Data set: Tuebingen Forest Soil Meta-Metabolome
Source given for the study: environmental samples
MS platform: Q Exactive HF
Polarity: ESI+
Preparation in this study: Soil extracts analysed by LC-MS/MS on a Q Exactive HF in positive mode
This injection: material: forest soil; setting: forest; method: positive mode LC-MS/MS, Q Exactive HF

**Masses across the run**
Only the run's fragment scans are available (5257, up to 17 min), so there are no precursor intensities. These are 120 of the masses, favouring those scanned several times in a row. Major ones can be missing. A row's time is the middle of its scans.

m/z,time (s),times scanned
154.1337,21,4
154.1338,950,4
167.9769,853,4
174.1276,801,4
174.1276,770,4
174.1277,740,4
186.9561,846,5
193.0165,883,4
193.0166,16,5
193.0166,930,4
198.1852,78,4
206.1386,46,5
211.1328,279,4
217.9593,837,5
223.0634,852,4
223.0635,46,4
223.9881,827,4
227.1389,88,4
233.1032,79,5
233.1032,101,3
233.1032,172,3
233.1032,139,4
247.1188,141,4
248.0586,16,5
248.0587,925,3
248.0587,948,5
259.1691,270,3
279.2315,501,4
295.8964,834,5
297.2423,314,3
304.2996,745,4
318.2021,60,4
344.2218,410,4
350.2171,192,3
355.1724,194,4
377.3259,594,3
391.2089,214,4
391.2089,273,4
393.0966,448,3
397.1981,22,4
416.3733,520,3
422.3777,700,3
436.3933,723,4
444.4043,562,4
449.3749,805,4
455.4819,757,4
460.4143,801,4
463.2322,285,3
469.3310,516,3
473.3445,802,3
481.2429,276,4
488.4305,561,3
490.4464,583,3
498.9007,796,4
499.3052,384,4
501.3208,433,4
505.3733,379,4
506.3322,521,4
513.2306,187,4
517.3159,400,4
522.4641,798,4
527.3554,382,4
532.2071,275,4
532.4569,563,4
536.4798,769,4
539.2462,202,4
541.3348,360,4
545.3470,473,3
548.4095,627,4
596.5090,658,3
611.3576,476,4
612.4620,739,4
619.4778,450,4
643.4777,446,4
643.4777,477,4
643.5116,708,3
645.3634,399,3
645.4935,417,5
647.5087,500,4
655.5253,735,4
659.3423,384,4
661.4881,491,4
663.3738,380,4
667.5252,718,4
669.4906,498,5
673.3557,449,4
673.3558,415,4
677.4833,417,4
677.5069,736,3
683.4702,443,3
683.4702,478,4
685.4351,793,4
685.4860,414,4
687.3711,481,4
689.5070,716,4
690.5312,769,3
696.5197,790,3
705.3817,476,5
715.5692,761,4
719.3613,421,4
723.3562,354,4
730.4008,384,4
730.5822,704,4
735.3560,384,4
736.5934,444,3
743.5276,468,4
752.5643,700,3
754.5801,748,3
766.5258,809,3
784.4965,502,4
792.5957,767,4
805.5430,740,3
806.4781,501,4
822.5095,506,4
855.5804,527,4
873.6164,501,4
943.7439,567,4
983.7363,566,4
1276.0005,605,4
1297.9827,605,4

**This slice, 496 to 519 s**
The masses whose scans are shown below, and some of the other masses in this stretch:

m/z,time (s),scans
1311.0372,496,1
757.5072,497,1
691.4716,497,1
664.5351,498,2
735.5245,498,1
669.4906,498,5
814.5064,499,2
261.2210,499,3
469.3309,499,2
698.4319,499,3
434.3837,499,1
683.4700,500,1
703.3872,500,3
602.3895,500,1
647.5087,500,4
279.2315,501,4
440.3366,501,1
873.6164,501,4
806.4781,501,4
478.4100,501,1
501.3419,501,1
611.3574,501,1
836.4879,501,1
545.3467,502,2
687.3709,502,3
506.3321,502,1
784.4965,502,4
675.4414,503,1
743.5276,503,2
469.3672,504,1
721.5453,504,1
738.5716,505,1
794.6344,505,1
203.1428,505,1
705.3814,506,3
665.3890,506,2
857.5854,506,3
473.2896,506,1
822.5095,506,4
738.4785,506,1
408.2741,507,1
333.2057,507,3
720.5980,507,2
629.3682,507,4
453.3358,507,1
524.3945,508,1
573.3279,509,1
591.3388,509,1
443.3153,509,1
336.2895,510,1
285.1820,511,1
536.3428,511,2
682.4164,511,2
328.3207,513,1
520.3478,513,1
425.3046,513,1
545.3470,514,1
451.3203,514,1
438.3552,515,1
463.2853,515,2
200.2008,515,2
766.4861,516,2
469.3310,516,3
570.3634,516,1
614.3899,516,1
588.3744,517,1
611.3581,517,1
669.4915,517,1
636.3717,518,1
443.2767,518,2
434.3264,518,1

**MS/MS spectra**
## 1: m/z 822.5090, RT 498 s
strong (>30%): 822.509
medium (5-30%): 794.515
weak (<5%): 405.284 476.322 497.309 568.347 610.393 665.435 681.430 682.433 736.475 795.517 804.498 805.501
Tentative composition C42H69N7NaO8+. This ion alone may not settle the call. Confidence 0.74.
Peaks: 822.509 C42H69N7NaO8+ (precursor); 794.515 C41H69N7NaO7+ (loss of CO); 681.430 C35H58N6NaO6+

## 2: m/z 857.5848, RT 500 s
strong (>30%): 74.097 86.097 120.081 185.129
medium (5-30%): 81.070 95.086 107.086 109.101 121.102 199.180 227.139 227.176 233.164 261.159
Low-mass fragments fit 120.081 C8H10N+, 109.101 C8H13+, 107.086 C8H11+, 95.086 C7H11+, 86.097 C5H12N+, 81.070 C6H9+. Commonly read as 120.081 (phenylalanine immonium), 86.097 (leucine or isoleucine immonium), though other structures fit. No formula scored well. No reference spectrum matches.

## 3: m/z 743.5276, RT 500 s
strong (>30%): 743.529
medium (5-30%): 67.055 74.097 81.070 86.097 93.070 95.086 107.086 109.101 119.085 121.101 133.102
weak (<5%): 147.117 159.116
Low-mass fragments fit 119.085 C9H11+, 109.101 C8H13+, 107.086 C8H11+, 95.086 C7H11+, 93.070 C7H9+, 86.097 C5H12N+, 81.070 C6H9+. Commonly read as 86.097 (leucine or isoleucine immonium), though other structures fit. No formula scored well. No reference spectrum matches.

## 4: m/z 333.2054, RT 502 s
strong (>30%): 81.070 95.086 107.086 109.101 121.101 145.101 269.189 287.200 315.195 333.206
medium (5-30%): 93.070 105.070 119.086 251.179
C20H29O4+; most likely C20H28O4 as [M+H]+. No structure assigned. Confidence 0.93.
Peaks: 333.206 C20H29O4+ (precursor); 315.195 C20H27O3+ (loss of H2O); 287.200 C19H27O2+ (loss of CH2O2); 251.179 C19H23+; 119.086 C9H11+; 109.101 C8H13+; 107.086 C8H11+; 105.070 C8H9+; 95.086 C7H11+; 93.070 C7H9+; 81.070 C6H9+

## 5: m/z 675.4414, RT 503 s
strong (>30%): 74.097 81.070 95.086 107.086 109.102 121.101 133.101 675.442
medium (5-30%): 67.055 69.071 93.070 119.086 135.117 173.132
Low-mass fragments fit 173.132 C13H17+, 119.086 C9H11+, 109.102 C8H13+, 107.086 C8H11+, 95.086 C7H11+, 93.070 C7H9+, 74.097 C4H12N+. No formula scored well. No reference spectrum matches.

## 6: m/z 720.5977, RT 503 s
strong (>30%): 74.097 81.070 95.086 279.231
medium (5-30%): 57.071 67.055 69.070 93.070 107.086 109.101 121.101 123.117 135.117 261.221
Ranked ion formulas (unconfirmed): C40H82NO9+ 0.87. If C40H82NO9+: fragment formulas: 279.231 C18H31O2+, 261.221 C18H29O+, 109.101 C8H13+, 107.086 C8H11+, 95.086 C7H11+, 93.070 C7H9+, 81.070 C6H9+, 74.097 C4H12N+, 69.070 C5H9+, 67.055 C5H7+, 57.071 C4H9+. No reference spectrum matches.

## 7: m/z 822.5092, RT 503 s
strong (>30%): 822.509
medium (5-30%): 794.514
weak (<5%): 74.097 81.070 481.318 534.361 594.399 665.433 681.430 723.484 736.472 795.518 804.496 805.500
Tentative composition C42H69N7NaO8+. This ion alone may not settle the call. Confidence 0.77.
Peaks: 822.509 C42H69N7NaO8+ (precursor); 794.514 C41H69N7NaO7+ (loss of CO); 736.472 C38H63N7NaO6+ (loss of C4H6O2); 665.433 C32H60N5NaO8+•; 534.361 C23H48N7O7+; 81.070 C6H9+; 74.097 C4H12N+

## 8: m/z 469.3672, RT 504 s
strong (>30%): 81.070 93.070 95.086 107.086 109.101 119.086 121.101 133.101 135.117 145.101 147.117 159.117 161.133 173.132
Composition C31H49O3+; not identified further. Confidence 1.00.
Peaks: 173.132 C13H17+; 161.133 C12H17+; 119.086 C9H11+; 109.101 C8H13+; 107.086 C8H11+; 95.086 C7H11+; 93.070 C7H9+; 81.070 C6H9+

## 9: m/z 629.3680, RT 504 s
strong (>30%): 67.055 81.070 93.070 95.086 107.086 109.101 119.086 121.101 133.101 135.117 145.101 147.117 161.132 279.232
Low-mass fragments fit 161.132 C12H17+, 119.086 C9H11+, 109.101 C8H13+, 107.086 C8H11+, 95.086 C7H11+, 93.070 C7H9+, 81.070 C6H9+. No formula scored well. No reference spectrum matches.

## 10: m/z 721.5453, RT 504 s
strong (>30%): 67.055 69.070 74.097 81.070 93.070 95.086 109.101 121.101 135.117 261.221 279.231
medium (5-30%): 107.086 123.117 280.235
Low-mass fragments fit 109.101 C8H13+, 107.086 C8H11+, 95.086 C7H11+, 93.070 C7H9+, 81.070 C6H9+, 74.097 C4H12N+. No formula scored well. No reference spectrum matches.

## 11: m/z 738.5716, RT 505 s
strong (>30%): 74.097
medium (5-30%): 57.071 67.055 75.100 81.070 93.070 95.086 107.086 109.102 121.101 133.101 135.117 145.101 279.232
Low-mass fragments fit 109.102 C8H13+, 107.086 C8H11+, 95.086 C7H11+, 93.070 C7H9+, 81.070 C6H9+. No formula scored well. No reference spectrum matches.

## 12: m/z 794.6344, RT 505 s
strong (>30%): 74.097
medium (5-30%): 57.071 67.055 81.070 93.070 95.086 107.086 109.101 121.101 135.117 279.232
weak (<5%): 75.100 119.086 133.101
Low-mass fragments fit 109.101 C8H13+, 107.086 C8H11+, 95.086 C7H11+, 93.070 C7H9+, 81.070 C6H9+, 74.097 C4H12N+. No formula scored well. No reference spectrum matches.

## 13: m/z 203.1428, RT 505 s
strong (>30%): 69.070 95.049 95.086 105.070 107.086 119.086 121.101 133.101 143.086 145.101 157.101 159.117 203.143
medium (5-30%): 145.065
Composition C14H19O+; not identified further. Confidence 1.00.
Peaks: 203.143 C14H19O+ (precursor); 157.101 C12H13+ (loss of C2H6O); 145.065 C10H9O+ (loss of C4H10); 143.086 C11H11+ (loss of C3H8O); 119.086 C9H11+ (loss of C5H8O); 107.086 C8H11+ (loss of C6H8O); 105.070 C8H9+ (loss of C6H10O); 95.086 C7H11+; 95.049 C6H7O+; 69.070 C5H9+

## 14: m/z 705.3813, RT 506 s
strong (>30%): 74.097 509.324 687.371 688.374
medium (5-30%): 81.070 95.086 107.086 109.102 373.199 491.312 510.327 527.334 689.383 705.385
C36H58NaO12+; most likely C36H58O12 as [M+Na]+. No structure assigned. Confidence 0.99.
Peaks: 705.385 C36H58NaO12+ (precursor); 687.371 C36H56NaO11+ (loss of H2O); 527.334 C30H48NaO6+; 509.324 C30H46NaO5+; 491.312 C30H44NaO4+; 373.199 C20H30NaO5+; 109.102 C8H13+; 107.086 C8H11+; 95.086 C7H11+; 81.070 C6H9+

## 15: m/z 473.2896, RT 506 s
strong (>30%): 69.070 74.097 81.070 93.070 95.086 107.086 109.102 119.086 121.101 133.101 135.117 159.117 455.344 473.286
Low-mass fragments fit 119.086 C9H11+, 109.102 C8H13+, 107.086 C8H11+, 95.086 C7H11+, 93.070 C7H9+, 81.070 C6H9+. No formula scored well. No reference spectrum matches.

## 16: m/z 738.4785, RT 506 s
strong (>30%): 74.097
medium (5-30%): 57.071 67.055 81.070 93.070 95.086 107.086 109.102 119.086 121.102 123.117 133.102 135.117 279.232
Low-mass fragments fit 109.102 C8H13+, 107.086 C8H11+, 95.086 C7H11+, 93.070 C7H9+, 81.070 C6H9+. No formula scored well. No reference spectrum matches.

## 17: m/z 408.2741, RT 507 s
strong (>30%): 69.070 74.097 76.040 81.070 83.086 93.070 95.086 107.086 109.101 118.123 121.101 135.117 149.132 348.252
C23H38NO5+; most likely C23H37NO5 as [M+H]+. No structure assigned. Confidence 0.85.
Peaks: 149.132 C11H17+; 118.123 C6H16NO+; 109.101 C8H13+; 107.086 C8H11+; 95.086 C7H11+; 93.070 C7H9+; 83.086 C6H11+; 81.070 C6H9+; 76.040 C2H6NO2+; 74.097 C4H12N+; 69.070 C5H9+

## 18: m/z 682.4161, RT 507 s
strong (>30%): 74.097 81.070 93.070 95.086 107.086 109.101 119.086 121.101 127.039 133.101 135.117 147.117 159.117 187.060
Composition C36H60NO11+; not identified further. Confidence 1.00.
Peaks: 187.060 C8H11O5+; 127.039 C6H7O3+; 119.086 C9H11+; 109.101 C8H13+; 107.086 C8H11+; 95.086 C7H11+; 93.070 C7H9+; 81.070 C6H9+

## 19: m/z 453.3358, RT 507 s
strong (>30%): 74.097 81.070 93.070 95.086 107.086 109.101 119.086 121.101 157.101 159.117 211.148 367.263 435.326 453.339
Composition C30H45O3+; not identified further. Confidence 0.99.
Peaks: 453.339 C30H45O3+ (precursor); 435.326 C30H43O2+ (loss of H2O); 367.263 C25H35O2+ (loss of C5H10O); 211.148 C16H19+; 157.101 C12H13+; 119.086 C9H11+; 109.101 C8H13+; 107.086 C8H11+; 95.086 C7H11+; 93.070 C7H9+; 81.070 C6H9+

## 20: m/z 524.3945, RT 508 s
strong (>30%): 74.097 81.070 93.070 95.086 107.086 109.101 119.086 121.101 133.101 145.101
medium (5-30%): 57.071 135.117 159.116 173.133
Low-mass fragments fit 173.133 C13H17+, 119.086 C9H11+, 109.101 C8H13+, 107.086 C8H11+, 95.086 C7H11+, 93.070 C7H9+, 81.070 C6H9+. No formula scored well. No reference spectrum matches.

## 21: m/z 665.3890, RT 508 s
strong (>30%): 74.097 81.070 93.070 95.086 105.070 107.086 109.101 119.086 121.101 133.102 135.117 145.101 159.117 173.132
Composition C36H57O11+; not identified further. Confidence 1.00. Likely class: Prenol lipids.
Peaks: 173.132 C13H17+; 119.086 C9H11+; 109.101 C8H13+; 107.086 C8H11+; 105.070 C8H9+; 95.086 C7H11+; 93.070 C7H9+; 81.070 C6H9+

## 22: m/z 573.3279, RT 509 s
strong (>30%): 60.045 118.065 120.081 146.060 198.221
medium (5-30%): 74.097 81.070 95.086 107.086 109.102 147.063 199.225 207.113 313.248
Low-mass fragments fit 120.081 C8H10N+, 118.065 C8H8N+, 109.102 C8H13+, 107.086 C8H11+, 95.086 C7H11+, 81.070 C6H9+. Commonly read as 120.081 (phenylalanine immonium), though other structures fit. No formula scored well. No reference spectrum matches.

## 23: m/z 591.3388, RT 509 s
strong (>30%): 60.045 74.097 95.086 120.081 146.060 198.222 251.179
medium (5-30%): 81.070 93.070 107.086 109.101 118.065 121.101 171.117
Low-mass fragments fit 171.117 C13H15+, 120.081 C8H10N+, 118.065 C8H8N+, 109.101 C8H13+, 107.086 C8H11+, 95.086 C7H11+, 93.070 C7H9+, 81.070 C6H9+. Commonly read as 120.081 (phenylalanine immonium), though other structures fit. No formula scored well. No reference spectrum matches.

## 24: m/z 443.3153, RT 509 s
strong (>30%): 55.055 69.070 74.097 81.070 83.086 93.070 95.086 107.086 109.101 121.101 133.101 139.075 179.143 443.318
Tentative composition C28H43O4+. This ion alone may not settle the call. Confidence 0.89.
Peaks: 443.318 C28H43O4+ (precursor); 179.143 C12H19O+; 139.075 C8H11O2+; 109.101 C8H13+; 107.086 C8H11+; 95.086 C7H11+; 93.070 C7H9+; 83.086 C6H11+; 81.070 C6H9+; 69.070 C5H9+; 55.055 C4H7+

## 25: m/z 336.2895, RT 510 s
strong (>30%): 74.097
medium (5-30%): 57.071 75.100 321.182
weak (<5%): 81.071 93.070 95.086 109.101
Composition C21H38NO2+; not identified further. Confidence 1.00.
Peaks: 95.086 C7H11+; 81.071 C6H9+; 57.071 C4H9+

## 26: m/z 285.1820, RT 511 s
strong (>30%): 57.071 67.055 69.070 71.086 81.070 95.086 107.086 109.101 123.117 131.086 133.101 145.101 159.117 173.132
Low-mass fragments fit 173.132 C13H17+, 109.101 C8H13+, 107.086 C8H11+, 95.086 C7H11+, 81.070 C6H9+. No formula scored well. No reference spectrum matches.

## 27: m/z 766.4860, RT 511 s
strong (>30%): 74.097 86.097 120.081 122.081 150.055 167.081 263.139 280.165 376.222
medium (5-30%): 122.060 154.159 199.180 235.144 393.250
Low-mass fragments fit 167.081 C8H11N2O2+, 154.159 C10H20N+, 122.081 C4H12NO3+, 122.060 C7H8NO+, 120.081 C8H10N+, 86.097 C5H12N+. Commonly read as 120.081 (phenylalanine immonium), 86.097 (leucine or isoleucine immonium), though other structures fit. No formula scored well. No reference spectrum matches.

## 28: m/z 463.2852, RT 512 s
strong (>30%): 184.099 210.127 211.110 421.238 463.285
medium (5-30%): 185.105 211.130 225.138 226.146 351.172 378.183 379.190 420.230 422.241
Tentative composition C31H35N4+. Confidence 0.65.
Peaks: 463.285 C31H35N4+ (precursor); 351.172 C24H21N3+•; 225.138 C15H17N2+; 211.110 C13H13N3+•; 210.127 C15H16N+; 184.099 C12H12N2+•

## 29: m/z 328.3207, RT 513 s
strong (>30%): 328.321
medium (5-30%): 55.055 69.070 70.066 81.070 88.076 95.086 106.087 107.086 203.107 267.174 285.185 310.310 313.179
Tentative composition C20H42NO2+. Confidence 0.87.
Peaks: 328.321 C20H42NO2+ (precursor); 310.310 C20H40NO+ (loss of H2O); 107.086 C8H11+; 106.087 C4H12NO2+; 95.086 C7H11+; 88.076 C4H10NO+; 81.070 C6H9+; 70.066 C4H8N+; 69.070 C5H9+; 55.055 C4H7+

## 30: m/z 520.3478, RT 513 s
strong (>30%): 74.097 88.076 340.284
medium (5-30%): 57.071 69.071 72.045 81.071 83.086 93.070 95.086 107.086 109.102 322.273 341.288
Precursor loses C6H12O6 to 340.284. Low-mass fragments fit 109.102 C8H13+, 107.086 C8H11+, 95.086 C7H11+, 88.076 C4H10NO+, 72.045 C3H6NO+. No formula scored well. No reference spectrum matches.

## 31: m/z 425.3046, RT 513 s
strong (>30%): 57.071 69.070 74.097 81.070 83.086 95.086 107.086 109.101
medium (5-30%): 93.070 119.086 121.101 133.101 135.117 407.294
Composition C28H41O3+; not identified further. Confidence 0.92.
Peaks: 407.294 C28H39O2+ (loss of H2O); 119.086 C9H11+; 109.101 C8H13+; 107.086 C8H11+; 95.086 C7H11+; 93.070 C7H9+; 83.086 C6H11+; 81.070 C6H9+; 69.070 C5H9+; 57.071 C4H9+

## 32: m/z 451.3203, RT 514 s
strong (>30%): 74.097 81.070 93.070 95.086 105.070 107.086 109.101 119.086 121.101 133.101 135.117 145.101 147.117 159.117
Composition C30H43O3+; not identified further. Confidence 0.99.
Peaks: 119.086 C9H11+; 109.101 C8H13+; 107.086 C8H11+; 105.070 C8H9+; 95.086 C7H11+; 93.070 C7H9+; 81.070 C6H9+

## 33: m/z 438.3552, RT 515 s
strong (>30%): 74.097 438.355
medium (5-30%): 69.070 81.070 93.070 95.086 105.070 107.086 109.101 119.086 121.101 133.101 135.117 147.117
Composition C24H49NNaO4+; not identified further. This ion alone may not settle the call. Confidence 0.91.
Peaks: 438.355 C24H49NNaO4+ (precursor); 119.086 C9H11+; 109.101 C8H13+; 107.086 C8H11+; 105.070 C8H9+; 95.086 C7H11+; 93.070 C7H9+; 81.070 C6H9+; 74.097 C4H12N+; 69.070 C5H9+

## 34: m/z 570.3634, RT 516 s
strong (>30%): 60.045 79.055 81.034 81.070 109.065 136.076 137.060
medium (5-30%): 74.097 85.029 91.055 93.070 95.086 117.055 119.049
Tentative composition C30H52NO9+. Confidence 0.60.
Peaks: 137.060 C8H9O2+; 119.049 C8H7O+; 117.055 C5H9O3+; 109.065 C7H9O+; 95.086 C7H11+; 93.070 C7H9+; 91.055 C7H7+; 85.029 C4H5O2+; 81.070 C6H9+; 81.034 C5H5O+; 79.055 C6H7+

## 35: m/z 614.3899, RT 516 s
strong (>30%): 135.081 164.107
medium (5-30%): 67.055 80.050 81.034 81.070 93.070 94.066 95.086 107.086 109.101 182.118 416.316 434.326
Ranked ion formulas (unconfirmed): C32H56NO10+ 0.65. If C32H56NO10+: assigned ions: 434.326 C26H44NO4+, 416.316 C26H42NO3+, 182.118 C10H16NO2+, 164.107 C10H14NO+, 135.081 C9H11O+, 109.101 C8H13+, 107.086 C8H11+, 95.086 C7H11+, 93.070 C7H9+, 81.070 C6H9+, 81.034 C5H5O+, 67.055 C5H7+. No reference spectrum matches.

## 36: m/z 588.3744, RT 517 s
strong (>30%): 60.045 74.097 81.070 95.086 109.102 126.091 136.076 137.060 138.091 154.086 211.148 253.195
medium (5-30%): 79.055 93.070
Low-mass fragments fit 154.086 C8H12NO2+, 138.091 C8H12NO+, 137.060 C8H9O2+, 136.076 C8H10NO+, 126.091 C7H12NO+, 109.102 C8H13+, 95.086 C7H11+, 93.070 C7H9+. Commonly read as 136.076 (tyrosine immonium), though other structures fit. No formula scored well. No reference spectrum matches.

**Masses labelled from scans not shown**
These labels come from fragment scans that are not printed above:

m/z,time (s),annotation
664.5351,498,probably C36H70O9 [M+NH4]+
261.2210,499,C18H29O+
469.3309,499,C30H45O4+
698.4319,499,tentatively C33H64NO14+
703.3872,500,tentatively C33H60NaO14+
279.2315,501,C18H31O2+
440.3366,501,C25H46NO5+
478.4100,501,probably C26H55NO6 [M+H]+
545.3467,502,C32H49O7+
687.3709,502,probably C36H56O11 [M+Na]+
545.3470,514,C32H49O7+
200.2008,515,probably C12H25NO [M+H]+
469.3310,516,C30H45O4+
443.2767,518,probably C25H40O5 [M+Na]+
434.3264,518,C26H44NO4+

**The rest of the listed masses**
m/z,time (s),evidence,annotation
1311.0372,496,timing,probably [2M+NH4]+ of the molecule that gives 664.5351 (C36H70O9)
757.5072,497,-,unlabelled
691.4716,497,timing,probably [M+2Na-H]+ of the molecule that gives 664.5351 (C36H70O9)
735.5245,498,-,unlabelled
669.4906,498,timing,probably [M+Na]+ of the molecule that gives 664.5351 (C36H70O9)
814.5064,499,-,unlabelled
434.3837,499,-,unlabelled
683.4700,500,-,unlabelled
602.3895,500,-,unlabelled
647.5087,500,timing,probably [M+H]+ of the molecule that gives 664.5351 (C36H70O9)
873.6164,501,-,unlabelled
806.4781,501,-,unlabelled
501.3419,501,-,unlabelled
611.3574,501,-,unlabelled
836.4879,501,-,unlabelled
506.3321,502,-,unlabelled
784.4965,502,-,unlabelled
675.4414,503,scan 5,unlabelled
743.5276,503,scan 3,unlabelled
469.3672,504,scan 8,C31H49O3+
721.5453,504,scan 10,unlabelled
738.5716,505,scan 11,unlabelled
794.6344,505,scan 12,unlabelled
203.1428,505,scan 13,C14H19O+
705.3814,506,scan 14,probably C36H58O12 [M+Na]+
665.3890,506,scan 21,C36H57O11+
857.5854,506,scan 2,unlabelled
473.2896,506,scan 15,unlabelled
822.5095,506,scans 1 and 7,tentatively C42H69N7NaO8+
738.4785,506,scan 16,unlabelled
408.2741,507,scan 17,probably C23H37NO5 [M+H]+
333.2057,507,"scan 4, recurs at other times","probably C20H28O4 [M+H]+ (perhaps background, or a peak's tail)"
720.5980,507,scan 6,unlabelled
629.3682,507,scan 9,unlabelled
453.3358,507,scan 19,C30H45O3+
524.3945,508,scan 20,unlabelled
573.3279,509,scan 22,unlabelled
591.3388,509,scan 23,unlabelled
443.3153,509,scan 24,tentatively C28H43O4+
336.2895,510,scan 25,C21H38NO2+
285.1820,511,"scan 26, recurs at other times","unlabelled (perhaps background, or a peak's tail)"
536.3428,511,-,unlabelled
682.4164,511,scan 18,C36H60NO11+
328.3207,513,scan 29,tentatively C20H42NO2+
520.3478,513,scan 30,unlabelled
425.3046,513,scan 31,C28H41O3+
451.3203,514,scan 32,C30H43O3+
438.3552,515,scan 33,probably C24H49NNaO4+
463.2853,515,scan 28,tentatively C31H35N4+
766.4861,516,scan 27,unlabelled
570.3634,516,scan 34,tentatively C30H52NO9+
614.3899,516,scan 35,unlabelled
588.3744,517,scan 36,unlabelled
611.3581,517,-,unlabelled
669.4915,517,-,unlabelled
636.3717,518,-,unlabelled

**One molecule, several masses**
- At 498 s, 5 masses probably come from one molecule, C36H70O9: 664.5351 [M+NH4]+, 647.5087 [M+H]+, 669.4906 [M+Na]+, 691.4716 [M+2Na-H]+ and 1311.0372 [2M+NH4]+.